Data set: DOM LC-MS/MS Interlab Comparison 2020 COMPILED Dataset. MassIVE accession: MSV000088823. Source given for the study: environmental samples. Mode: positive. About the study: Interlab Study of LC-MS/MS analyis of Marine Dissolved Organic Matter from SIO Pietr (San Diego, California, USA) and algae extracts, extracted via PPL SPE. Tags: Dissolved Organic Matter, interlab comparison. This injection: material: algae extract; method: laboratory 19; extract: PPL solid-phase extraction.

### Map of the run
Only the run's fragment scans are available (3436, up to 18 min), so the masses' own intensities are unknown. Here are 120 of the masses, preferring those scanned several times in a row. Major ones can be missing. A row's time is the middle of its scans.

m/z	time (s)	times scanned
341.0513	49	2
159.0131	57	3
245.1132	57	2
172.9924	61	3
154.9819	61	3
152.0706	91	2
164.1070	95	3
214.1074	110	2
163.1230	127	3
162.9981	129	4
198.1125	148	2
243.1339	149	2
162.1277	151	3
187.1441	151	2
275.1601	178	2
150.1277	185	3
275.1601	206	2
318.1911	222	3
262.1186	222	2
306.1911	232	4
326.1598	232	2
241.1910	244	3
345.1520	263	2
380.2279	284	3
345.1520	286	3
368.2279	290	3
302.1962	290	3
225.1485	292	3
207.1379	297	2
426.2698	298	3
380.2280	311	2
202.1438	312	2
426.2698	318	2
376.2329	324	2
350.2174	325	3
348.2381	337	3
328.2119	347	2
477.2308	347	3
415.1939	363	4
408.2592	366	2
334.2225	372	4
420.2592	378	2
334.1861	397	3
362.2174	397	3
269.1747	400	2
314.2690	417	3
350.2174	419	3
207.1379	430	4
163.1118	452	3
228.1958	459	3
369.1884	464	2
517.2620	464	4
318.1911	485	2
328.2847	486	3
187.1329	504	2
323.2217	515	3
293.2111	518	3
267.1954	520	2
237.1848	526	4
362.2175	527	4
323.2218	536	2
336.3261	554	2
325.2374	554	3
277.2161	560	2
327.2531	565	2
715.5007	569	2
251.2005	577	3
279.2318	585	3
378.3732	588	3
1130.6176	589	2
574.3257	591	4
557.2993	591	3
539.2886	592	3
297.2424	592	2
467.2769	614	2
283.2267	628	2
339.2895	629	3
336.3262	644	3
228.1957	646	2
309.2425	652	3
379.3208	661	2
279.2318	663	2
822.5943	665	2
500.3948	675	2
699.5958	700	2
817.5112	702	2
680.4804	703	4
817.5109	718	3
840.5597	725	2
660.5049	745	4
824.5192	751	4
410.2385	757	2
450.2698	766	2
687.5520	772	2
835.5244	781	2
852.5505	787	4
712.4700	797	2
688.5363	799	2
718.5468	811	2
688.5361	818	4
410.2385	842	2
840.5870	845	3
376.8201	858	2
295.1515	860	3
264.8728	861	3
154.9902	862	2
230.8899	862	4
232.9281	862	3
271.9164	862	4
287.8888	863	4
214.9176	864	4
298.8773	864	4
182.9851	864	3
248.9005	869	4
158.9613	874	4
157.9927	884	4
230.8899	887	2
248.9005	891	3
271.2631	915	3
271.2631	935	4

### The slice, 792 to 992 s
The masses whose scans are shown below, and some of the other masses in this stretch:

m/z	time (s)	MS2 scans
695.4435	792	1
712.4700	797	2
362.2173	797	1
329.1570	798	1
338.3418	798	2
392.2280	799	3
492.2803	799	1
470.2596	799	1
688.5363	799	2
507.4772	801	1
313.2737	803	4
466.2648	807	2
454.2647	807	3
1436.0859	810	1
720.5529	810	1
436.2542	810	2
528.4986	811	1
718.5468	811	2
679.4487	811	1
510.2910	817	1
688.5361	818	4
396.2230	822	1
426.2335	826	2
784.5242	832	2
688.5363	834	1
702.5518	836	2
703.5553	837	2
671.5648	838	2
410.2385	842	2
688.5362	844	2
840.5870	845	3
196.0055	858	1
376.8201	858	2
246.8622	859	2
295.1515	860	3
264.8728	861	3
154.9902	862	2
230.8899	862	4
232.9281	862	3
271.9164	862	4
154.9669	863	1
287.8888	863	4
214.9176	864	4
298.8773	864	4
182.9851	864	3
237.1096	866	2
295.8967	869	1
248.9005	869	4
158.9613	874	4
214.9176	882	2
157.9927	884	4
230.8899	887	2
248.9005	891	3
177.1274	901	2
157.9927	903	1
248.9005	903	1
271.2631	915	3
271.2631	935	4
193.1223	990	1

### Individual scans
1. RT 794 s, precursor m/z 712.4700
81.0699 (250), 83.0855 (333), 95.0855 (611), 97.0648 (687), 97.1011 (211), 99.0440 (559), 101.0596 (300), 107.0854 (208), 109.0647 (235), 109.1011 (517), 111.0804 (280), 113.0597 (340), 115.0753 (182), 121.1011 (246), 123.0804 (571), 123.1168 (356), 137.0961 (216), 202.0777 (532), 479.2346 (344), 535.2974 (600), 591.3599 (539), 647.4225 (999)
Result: Low-mass fragments fit 115.0753 C6H11O2+, 113.0597 C6H9O2+, 111.0804 C7H11O+, 109.1011 C8H13+, 109.0647 C7H9O+, 107.0854 C8H11+, 101.0596 C5H9O2+, 99.0440 C5H7O2+, 97.1011 C7H13+, 97.0648 C6H9O+, 95.0855 C7H11+, 83.0855 C6H11+, 81.0699 C6H9+.

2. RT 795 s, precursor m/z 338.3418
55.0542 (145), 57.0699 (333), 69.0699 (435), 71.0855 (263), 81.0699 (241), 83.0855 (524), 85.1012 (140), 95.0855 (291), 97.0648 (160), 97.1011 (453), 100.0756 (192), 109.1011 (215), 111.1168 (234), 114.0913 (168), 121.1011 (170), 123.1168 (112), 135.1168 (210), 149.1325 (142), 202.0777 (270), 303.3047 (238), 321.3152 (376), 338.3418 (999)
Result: Likely formula C22H43NO ([M+H]+, ion C22H44NO+). Confidence 0.95. Class: Fatty Acyls.
Annotated peaks: 338.3418 = C22H44NO+ (precursor); 321.3152 = C22H41O+; 303.3047 = C22H39+; 149.1325 = C11H17+; 135.1168 = C10H15+; 114.0913 = C6H12NO+; 111.1168 = C8H15+; 109.1011 = C8H13+; 100.0756 = C5H10NO+; 97.1011 = C7H13+; 97.0648 = C6H9O+; 95.0855 = C7H11+; 85.1012 = C6H13+; 83.0855 = C6H11+; 81.0699 = C6H9+; 71.0855 = C5H11+; 69.0699 = C5H9+; 57.0699 = C4H9+; 55.0542 = C4H7+

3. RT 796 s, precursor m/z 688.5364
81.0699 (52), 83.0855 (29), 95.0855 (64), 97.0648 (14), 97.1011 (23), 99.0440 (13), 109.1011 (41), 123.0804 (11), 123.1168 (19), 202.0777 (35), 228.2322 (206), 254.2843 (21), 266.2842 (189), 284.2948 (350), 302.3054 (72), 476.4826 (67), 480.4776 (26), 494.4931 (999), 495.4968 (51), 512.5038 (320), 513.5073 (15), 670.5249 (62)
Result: Likely alpha-glucuronyl ceramide, CCCCCCCCCCCCCCCC(O)C(COC1OC(C(=O)O)C(O)C(O)C1O)NC(=O)CCCCCCCCCCCCC or a close isomer (C38H73NO9, [M+H]+). Confidence 0.75. Class: Sphingolipids.
Annotated peaks: 670.5249 = C38H72NO8+; 512.5038 = C32H66NO3+; 494.4931 = C32H64NO2+; 476.4826 = C32H62NO+; 302.3054 = C18H40NO2+; 284.2948 = C18H38NO+; 266.2842 = C18H36N+; 228.2322 = C14H30NO+; 109.1011 = C8H13+; 95.0855 = C7H11+; 81.0699 = C6H9+

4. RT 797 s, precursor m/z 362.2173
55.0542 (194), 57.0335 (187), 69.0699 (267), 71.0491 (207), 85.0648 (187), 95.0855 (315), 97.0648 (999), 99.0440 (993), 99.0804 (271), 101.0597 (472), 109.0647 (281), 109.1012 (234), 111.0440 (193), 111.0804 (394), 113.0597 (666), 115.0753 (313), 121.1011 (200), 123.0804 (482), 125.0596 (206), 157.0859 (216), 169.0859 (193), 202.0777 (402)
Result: Likely formula C17H28O7 ([M+NH4]+, ion C17H32NO7+). Confidence 0.86.
Annotated peaks: 169.0859 = C9H13O3+; 157.0859 = C8H13O3+; 125.0596 = C7H9O2+; 115.0753 = C6H11O2+; 113.0597 = C6H9O2+; 111.0804 = C7H11O+; 111.0440 = C6H7O2+; 109.1012 = C8H13+; 109.0647 = C7H9O+; 101.0597 = C5H9O2+; 99.0804 = C6H11O+; 99.0440 = C5H7O2+; 97.0648 = C6H9O+; 95.0855 = C7H11+; 85.0648 = C5H9O+; 71.0491 = C4H7O+; 69.0699 = C5H9+; 57.0335 = C3H5O+; 55.0542 = C4H7+

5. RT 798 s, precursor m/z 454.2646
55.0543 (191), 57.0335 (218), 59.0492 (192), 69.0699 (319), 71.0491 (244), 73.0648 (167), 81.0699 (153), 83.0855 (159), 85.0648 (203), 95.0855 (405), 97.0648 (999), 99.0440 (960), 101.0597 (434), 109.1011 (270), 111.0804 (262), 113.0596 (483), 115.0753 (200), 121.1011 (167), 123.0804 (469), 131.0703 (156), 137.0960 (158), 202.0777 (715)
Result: Likely formula C20H36O10 ([M+NH4]+, ion C20H40NO10+). Confidence 0.85.
Annotated peaks: 131.0703 = C6H11O3+; 115.0753 = C6H11O2+; 113.0596 = C6H9O2+; 111.0804 = C7H11O+; 109.1011 = C8H13+; 101.0597 = C5H9O2+; 99.0440 = C5H7O2+; 97.0648 = C6H9O+; 95.0855 = C7H11+; 85.0648 = C5H9O+; 83.0855 = C6H11+; 81.0699 = C6H9+; 73.0648 = C4H9O+; 71.0491 = C4H7O+; 69.0699 = C5H9+; 59.0492 = C3H7O+; 57.0335 = C3H5O+; 55.0543 = C4H7+

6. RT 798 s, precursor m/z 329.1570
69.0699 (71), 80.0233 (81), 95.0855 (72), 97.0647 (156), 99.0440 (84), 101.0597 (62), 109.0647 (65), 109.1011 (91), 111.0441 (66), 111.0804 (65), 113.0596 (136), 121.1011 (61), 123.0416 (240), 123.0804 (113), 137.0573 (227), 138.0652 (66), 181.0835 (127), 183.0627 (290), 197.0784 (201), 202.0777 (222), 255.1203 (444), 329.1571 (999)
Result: Likely formula C14H26O7 ([M+Na]+, ion C14H26NaO7+). Confidence 0.77.
Annotated peaks: 329.1571 = C14H26NaO7+ (precursor); 255.1203 = C11H20NaO5+; 197.0784 = C8H14NaO4+; 183.0627 = C7H12NaO4+; 181.0835 = C8H14NaO3+; 137.0573 = C6H10NaO2+; 123.0416 = C5H8NaO2+; 113.0596 = C6H9O2+; 111.0804 = C7H11O+; 111.0441 = C6H7O2+; 109.1011 = C8H13+; 109.0647 = C7H9O+; 101.0597 = C5H9O2+; 99.0440 = C5H7O2+; 97.0647 = C6H9O+; 95.0855 = C7H11+; 69.0699 = C5H9+

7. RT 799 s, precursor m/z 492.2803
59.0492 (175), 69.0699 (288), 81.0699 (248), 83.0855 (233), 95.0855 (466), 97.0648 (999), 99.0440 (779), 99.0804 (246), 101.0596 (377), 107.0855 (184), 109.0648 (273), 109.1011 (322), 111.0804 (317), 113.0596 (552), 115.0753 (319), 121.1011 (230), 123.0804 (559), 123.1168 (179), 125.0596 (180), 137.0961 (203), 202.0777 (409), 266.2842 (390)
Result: Ranked ion formulas (unconfirmed): C23H42NO10+ 0.87. If right, neutral C23H38O10, [M+NH4]+. If C23H42NO10+: assigned ions: 266.2842 C18H36N+, 125.0596 C7H9O2+, 115.0753 C6H11O2+, 113.0596 C6H9O2+, 111.0804 C7H11O+, 109.1011 C8H13+, 109.0648 C7H9O+, 107.0855 C8H11+, 101.0596 C5H9O2+, 99.0804 C6H11O+, 99.0440 C5H7O2+, 97.0648 C6H9O+, 95.0855 C7H11+, 83.0855 C6H11+, 81.0699 C6H9+, 69.0699 C5H9+, 59.0492 C3H7O+. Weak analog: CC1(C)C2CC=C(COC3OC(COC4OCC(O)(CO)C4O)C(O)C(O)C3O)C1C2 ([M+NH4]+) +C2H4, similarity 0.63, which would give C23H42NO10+.

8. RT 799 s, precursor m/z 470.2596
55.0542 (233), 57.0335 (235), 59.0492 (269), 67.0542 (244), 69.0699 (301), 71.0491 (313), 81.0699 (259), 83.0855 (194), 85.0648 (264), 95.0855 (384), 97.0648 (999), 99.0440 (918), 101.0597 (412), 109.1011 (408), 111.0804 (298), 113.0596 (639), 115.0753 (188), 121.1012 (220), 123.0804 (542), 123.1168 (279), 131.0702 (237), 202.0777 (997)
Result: Likely formula C20H36O11 ([M+NH4]+, ion C20H40NO11+). Confidence 0.87.
Annotated peaks: 131.0702 = C6H11O3+; 115.0753 = C6H11O2+; 113.0596 = C6H9O2+; 111.0804 = C7H11O+; 109.1011 = C8H13+; 101.0597 = C5H9O2+; 99.0440 = C5H7O2+; 97.0648 = C6H9O+; 95.0855 = C7H11+; 85.0648 = C5H9O+; 83.0855 = C6H11+; 81.0699 = C6H9+; 71.0491 = C4H7O+; 69.0699 = C5H9+; 67.0542 = C5H7+; 59.0492 = C3H7O+; 57.0335 = C3H5O+; 55.0542 = C4H7+

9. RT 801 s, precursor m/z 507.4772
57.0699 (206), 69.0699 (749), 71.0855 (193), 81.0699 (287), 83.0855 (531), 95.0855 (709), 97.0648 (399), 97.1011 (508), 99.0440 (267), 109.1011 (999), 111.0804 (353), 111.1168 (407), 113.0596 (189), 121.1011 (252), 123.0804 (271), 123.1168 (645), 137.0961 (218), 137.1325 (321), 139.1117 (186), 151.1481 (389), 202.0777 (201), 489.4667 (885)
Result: Ion formula C33H63O3+; adduct and structure open. This scan alone may not settle the call. Confidence 0.96.
Annotated peaks: 489.4667 = C33H61O2+; 151.1481 = C11H19+; 139.1117 = C9H15O+; 137.1325 = C10H17+; 113.0596 = C6H9O2+; 111.1168 = C8H15+; 111.0804 = C7H11O+; 109.1011 = C8H13+; 99.0440 = C5H7O2+; 97.1011 = C7H13+; 97.0648 = C6H9O+; 95.0855 = C7H11+; 83.0855 = C6H11+; 81.0699 = C6H9+; 71.0855 = C5H11+; 69.0699 = C5H9+; 57.0699 = C4H9+

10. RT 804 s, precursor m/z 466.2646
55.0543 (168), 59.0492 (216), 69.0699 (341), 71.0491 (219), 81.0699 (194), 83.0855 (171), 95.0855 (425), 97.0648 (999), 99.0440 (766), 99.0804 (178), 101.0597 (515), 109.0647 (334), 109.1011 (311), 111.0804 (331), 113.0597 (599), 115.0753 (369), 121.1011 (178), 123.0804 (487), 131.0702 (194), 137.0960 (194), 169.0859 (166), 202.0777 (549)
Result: Likely formula C21H36O10 ([M+NH4]+, ion C21H40NO10+). Confidence 0.89.
Annotated peaks: 169.0859 = C9H13O3+; 131.0702 = C6H11O3+; 115.0753 = C6H11O2+; 113.0597 = C6H9O2+; 111.0804 = C7H11O+; 109.1011 = C8H13+; 109.0647 = C7H9O+; 101.0597 = C5H9O2+; 99.0804 = C6H11O+; 99.0440 = C5H7O2+; 97.0648 = C6H9O+; 95.0855 = C7H11+; 83.0855 = C6H11+; 81.0699 = C6H9+; 71.0491 = C4H7O+; 69.0699 = C5H9+; 59.0492 = C3H7O+; 55.0543 = C4H7+

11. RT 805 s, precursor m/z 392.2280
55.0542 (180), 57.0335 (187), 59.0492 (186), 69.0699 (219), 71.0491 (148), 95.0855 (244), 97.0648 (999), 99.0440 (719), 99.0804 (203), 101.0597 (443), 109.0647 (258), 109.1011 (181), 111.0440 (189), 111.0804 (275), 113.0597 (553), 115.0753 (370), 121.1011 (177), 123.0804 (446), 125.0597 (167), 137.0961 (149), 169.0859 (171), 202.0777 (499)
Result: Likely formula C18H30O8 ([M+NH4]+, ion C18H34NO8+). Confidence 0.82.
Annotated peaks: 169.0859 = C9H13O3+; 125.0597 = C7H9O2+; 115.0753 = C6H11O2+; 113.0597 = C6H9O2+; 111.0804 = C7H11O+; 111.0440 = C6H7O2+; 109.1011 = C8H13+; 109.0647 = C7H9O+; 101.0597 = C5H9O2+; 99.0804 = C6H11O+; 99.0440 = C5H7O2+; 97.0648 = C6H9O+; 95.0855 = C7H11+; 71.0491 = C4H7O+; 69.0699 = C5H9+; 59.0492 = C3H7O+; 57.0335 = C3H5O+; 55.0542 = C4H7+

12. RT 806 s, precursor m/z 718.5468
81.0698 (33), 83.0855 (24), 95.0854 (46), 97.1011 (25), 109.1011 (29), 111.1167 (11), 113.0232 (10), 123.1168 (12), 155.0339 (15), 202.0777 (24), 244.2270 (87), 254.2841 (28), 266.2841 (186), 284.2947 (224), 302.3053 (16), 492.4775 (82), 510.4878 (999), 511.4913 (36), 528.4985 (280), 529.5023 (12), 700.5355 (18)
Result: Likely formula C39H75NO10 ([M+H]+, ion C39H76NO10+). Confidence 0.93. Class: Sphingolipids.
Annotated peaks: 528.4985 = C32H66NO4+; 510.4878 = C32H64NO3+; 492.4775 = C32H62NO2+; 284.2947 = C18H38NO+; 266.2841 = C18H36N+; 244.2270 = C14H30NO2+; 95.0854 = C7H11+
Possible structures for C39H75NO10 [M+H]+ (probability): CCCCCCCCCCCCCCCC(O)C(COC1OC(C(=O)OC)C(O)C(O)C1O)NC(=O)C(O)CCCCCCCCCCCC (16%); something else (84%)

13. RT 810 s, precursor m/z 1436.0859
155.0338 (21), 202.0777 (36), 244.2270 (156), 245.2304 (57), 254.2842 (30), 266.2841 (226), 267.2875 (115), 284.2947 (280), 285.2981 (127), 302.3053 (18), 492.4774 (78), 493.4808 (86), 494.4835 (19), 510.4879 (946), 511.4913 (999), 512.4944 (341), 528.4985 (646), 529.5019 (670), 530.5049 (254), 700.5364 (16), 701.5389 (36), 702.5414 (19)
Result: Elutes with scan 12, and the two masses fit one molecule, C39H75NO10, as [M+H]+ there and [2M+H]+ here. The ion is then C78H151N2O20+.

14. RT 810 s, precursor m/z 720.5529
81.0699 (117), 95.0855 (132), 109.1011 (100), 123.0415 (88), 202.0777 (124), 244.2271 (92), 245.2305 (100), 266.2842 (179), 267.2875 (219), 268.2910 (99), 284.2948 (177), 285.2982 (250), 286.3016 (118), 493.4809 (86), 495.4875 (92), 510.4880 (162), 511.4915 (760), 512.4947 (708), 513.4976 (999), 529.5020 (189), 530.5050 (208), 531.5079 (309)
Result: Best ion formula, uncertain: C39H76NO10+. What was isolated is the M+2 isotope of that ion.

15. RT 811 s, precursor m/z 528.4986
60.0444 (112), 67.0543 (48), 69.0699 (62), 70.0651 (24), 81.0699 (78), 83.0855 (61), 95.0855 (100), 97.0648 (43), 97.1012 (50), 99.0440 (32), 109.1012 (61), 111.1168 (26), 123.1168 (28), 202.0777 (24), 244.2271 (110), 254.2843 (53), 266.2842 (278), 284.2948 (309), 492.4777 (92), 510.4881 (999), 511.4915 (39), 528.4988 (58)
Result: Ion formula C32H66NO4+; adduct and structure open. Confidence 1.00. Class: Sphingolipids.
Annotated peaks: 528.4988 = C32H66NO4+ (precursor); 510.4881 = C32H64NO3+; 492.4777 = C32H62NO2+; 284.2948 = C18H38NO+; 266.2842 = C18H36N+; 254.2843 = C17H36N+; 244.2271 = C14H30NO2+; 109.1012 = C8H13+; 97.1012 = C7H13+; 97.0648 = C6H9O+; 95.0855 = C7H11+; 83.0855 = C6H11+; 81.0699 = C6H9+; 69.0699 = C5H9+; 67.0543 = C5H7+; 60.0444 = C2H6NO+

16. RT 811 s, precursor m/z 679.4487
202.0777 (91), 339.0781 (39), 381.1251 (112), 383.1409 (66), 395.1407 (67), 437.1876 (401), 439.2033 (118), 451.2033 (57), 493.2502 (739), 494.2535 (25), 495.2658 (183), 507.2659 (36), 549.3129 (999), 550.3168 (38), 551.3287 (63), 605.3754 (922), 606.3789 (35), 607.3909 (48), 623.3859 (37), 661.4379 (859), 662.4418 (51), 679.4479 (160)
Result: Losses from the precursor: H2O to 661.4379. Ranked ion formulas (unconfirmed): C42H64O5P+ 0.47; C32H63N4O11+ 0.28.

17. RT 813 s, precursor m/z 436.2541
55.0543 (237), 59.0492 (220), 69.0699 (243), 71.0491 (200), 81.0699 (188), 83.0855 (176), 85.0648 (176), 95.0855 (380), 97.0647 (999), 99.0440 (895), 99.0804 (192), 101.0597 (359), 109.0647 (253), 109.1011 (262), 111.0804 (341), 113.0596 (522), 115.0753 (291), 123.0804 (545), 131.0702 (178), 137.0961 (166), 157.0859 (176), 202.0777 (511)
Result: Likely formula C20H34O9 ([M+NH4]+, ion C20H38NO9+). Confidence 0.85.
Annotated peaks: 157.0859 = C8H13O3+; 131.0702 = C6H11O3+; 115.0753 = C6H11O2+; 113.0596 = C6H9O2+; 111.0804 = C7H11O+; 109.1011 = C8H13+; 109.0647 = C7H9O+; 101.0597 = C5H9O2+; 99.0804 = C6H11O+; 99.0440 = C5H7O2+; 97.0647 = C6H9O+; 95.0855 = C7H11+; 85.0648 = C5H9O+; 83.0855 = C6H11+; 81.0699 = C6H9+; 71.0491 = C4H7O+; 69.0699 = C5H9+; 59.0492 = C3H7O+; 55.0543 = C4H7+

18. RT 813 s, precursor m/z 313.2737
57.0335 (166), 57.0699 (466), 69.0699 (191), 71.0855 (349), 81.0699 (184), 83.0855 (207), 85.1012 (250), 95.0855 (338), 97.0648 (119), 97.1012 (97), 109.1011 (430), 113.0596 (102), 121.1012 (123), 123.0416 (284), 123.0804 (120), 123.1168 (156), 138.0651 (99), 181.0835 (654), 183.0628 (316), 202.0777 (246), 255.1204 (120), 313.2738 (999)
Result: Ion formula C19H37O3+; adduct and structure open. Confidence 1.00.
Annotated peaks: 313.2738 = C19H37O3+ (precursor); 113.0596 = C6H9O2+; 109.1011 = C8H13+; 97.1012 = C7H13+; 97.0648 = C6H9O+; 95.0855 = C7H11+; 85.1012 = C6H13+; 83.0855 = C6H11+; 81.0699 = C6H9+; 71.0855 = C5H11+; 69.0699 = C5H9+; 57.0699 = C4H9+; 57.0335 = C3H5O+

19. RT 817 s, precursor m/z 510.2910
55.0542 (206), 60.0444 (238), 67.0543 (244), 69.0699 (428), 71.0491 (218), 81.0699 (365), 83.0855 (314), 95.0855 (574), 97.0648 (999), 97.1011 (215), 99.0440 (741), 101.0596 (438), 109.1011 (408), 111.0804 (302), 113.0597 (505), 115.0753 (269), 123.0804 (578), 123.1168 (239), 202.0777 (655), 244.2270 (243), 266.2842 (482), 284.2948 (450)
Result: Low-mass fragments fit 115.0753 C6H11O2+, 113.0597 C6H9O2+, 111.0804 C7H11O+, 109.1011 C8H13+, 101.0596 C5H9O2+, 99.0440 C5H7O2+, 97.1011 C7H13+, 97.0648 C6H9O+, 95.0855 C7H11+, 83.0855 C6H11+, 81.0699 C6H9+, 71.0491 C4H7O+, 69.0699 C5H9+, 67.0543 C5H7+, 60.0444 C2H6NO+, 55.0542 C4H7+.

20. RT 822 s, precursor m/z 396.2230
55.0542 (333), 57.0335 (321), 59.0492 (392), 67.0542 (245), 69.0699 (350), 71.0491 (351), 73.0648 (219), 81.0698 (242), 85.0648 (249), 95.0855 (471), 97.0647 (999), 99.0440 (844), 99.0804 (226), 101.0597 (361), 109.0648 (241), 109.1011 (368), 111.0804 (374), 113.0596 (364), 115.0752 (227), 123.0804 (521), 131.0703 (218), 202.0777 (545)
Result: Likely formula C17H30O9 ([M+NH4]+, ion C17H34NO9+). Confidence 0.80.
Annotated peaks: 131.0703 = C6H11O3+; 115.0752 = C6H11O2+; 113.0596 = C6H9O2+; 111.0804 = C7H11O+; 109.1011 = C8H13+; 109.0648 = C7H9O+; 101.0597 = C5H9O2+; 99.0804 = C6H11O+; 99.0440 = C5H7O2+; 97.0647 = C6H9O+; 95.0855 = C7H11+; 85.0648 = C5H9O+; 81.0698 = C6H9+; 73.0648 = C4H9O+; 71.0491 = C4H7O+; 69.0699 = C5H9+; 67.0542 = C5H7+; 59.0492 = C3H7O+; 57.0335 = C3H5O+; 55.0542 = C4H7+

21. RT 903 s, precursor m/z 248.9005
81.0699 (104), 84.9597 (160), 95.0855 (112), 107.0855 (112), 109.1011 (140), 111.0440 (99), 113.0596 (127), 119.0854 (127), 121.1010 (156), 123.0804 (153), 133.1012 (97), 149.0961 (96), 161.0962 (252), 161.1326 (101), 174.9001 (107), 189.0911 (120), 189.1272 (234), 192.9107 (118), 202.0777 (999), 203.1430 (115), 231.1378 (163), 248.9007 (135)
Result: Losses from the precursor: C2H2O3 to 174.9001.

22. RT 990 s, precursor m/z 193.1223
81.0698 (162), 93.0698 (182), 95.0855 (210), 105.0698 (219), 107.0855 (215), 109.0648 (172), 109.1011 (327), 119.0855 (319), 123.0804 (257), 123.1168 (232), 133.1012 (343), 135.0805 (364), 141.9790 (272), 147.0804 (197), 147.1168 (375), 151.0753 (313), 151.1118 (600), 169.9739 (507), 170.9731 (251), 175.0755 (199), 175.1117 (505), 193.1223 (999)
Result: Ion formula C12H17O2+; adduct and structure open. Confidence 1.00.
Annotated peaks: 193.1223 = C12H17O2+ (precursor); 175.1117 = C12H15O+; 151.1118 = C10H15O+; 151.0753 = C9H11O2+; 147.1168 = C11H15+; 147.0804 = C10H11O+; 135.0805 = C9H11O+; 133.1012 = C10H13+; 119.0855 = C9H11+; 109.1011 = C8H13+; 109.0648 = C7H9O+; 107.0855 = C8H11+; 105.0698 = C8H9+; 95.0855 = C7H11+; 93.0698 = C7H9+; 81.0698 = C6H9+

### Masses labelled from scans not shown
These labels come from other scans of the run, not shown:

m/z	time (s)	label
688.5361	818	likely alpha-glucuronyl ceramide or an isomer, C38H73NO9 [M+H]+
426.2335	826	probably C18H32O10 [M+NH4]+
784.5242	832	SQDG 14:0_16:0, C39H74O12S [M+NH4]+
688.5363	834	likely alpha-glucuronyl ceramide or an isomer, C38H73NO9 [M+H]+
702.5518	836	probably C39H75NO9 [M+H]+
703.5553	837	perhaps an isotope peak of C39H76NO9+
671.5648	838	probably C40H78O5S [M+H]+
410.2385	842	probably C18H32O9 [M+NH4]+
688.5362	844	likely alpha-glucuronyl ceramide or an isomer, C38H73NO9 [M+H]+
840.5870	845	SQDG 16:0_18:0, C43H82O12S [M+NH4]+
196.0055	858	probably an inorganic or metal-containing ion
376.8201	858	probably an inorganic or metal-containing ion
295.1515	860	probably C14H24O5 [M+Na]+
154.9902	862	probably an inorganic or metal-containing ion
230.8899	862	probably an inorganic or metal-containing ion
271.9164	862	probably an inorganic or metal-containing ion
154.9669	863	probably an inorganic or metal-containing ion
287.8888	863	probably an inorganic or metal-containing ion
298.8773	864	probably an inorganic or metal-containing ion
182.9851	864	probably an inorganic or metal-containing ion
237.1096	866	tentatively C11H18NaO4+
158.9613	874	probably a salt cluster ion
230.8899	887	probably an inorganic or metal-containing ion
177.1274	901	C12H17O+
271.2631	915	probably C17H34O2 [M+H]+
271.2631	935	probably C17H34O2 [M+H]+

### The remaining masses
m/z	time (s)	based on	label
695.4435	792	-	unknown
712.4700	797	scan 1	unknown
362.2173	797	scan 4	probably C17H28O7 [M+NH4]+
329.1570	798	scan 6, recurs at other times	probably C14H26O7 [M+Na]+ (perhaps background, or a peak's tail)
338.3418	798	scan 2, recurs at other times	probably C22H43NO [M+H]+ (perhaps background, or a peak's tail)
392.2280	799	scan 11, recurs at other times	probably C18H30O8 [M+NH4]+ (perhaps background, or a peak's tail)
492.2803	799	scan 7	unknown
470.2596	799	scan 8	probably C20H36O11 [M+NH4]+
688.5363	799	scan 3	likely alpha-glucuronyl ceramide or an isomer, C38H73NO9 [M+H]+
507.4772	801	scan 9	probably C33H63O3+
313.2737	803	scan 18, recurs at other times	C19H37O3+ (perhaps background, or a peak's tail)
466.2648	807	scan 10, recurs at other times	probably C21H36O10 [M+NH4]+ (perhaps background, or a peak's tail)
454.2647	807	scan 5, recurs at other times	probably C20H36O10 [M+NH4]+ (perhaps background, or a peak's tail)
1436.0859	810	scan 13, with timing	probably [2M+H]+ of the molecule that gives 718.5468 (C39H75NO10)
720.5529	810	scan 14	perhaps an isotope peak of C39H76NO10+
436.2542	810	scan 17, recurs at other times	probably C20H34O9 [M+NH4]+ (perhaps background, or a peak's tail)
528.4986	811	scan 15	C32H66NO4+
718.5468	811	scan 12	probably C39H75NO10 [M+H]+
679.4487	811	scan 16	unknown
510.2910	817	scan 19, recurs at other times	unknown (perhaps background, or a peak's tail)
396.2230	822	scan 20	probably C17H30O9 [M+NH4]+
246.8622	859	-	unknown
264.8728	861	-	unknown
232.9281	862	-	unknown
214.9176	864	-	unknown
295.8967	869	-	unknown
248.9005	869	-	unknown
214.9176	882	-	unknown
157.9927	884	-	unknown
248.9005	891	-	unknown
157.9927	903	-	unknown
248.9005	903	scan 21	unknown
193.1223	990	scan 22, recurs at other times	C12H17O2+ (perhaps background, or a peak's tail)

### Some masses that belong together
- At 811 s, 2 masses probably come from one molecule, C39H75NO10: 718.5468 [M+H]+ and 1436.0859 [2M+H]+.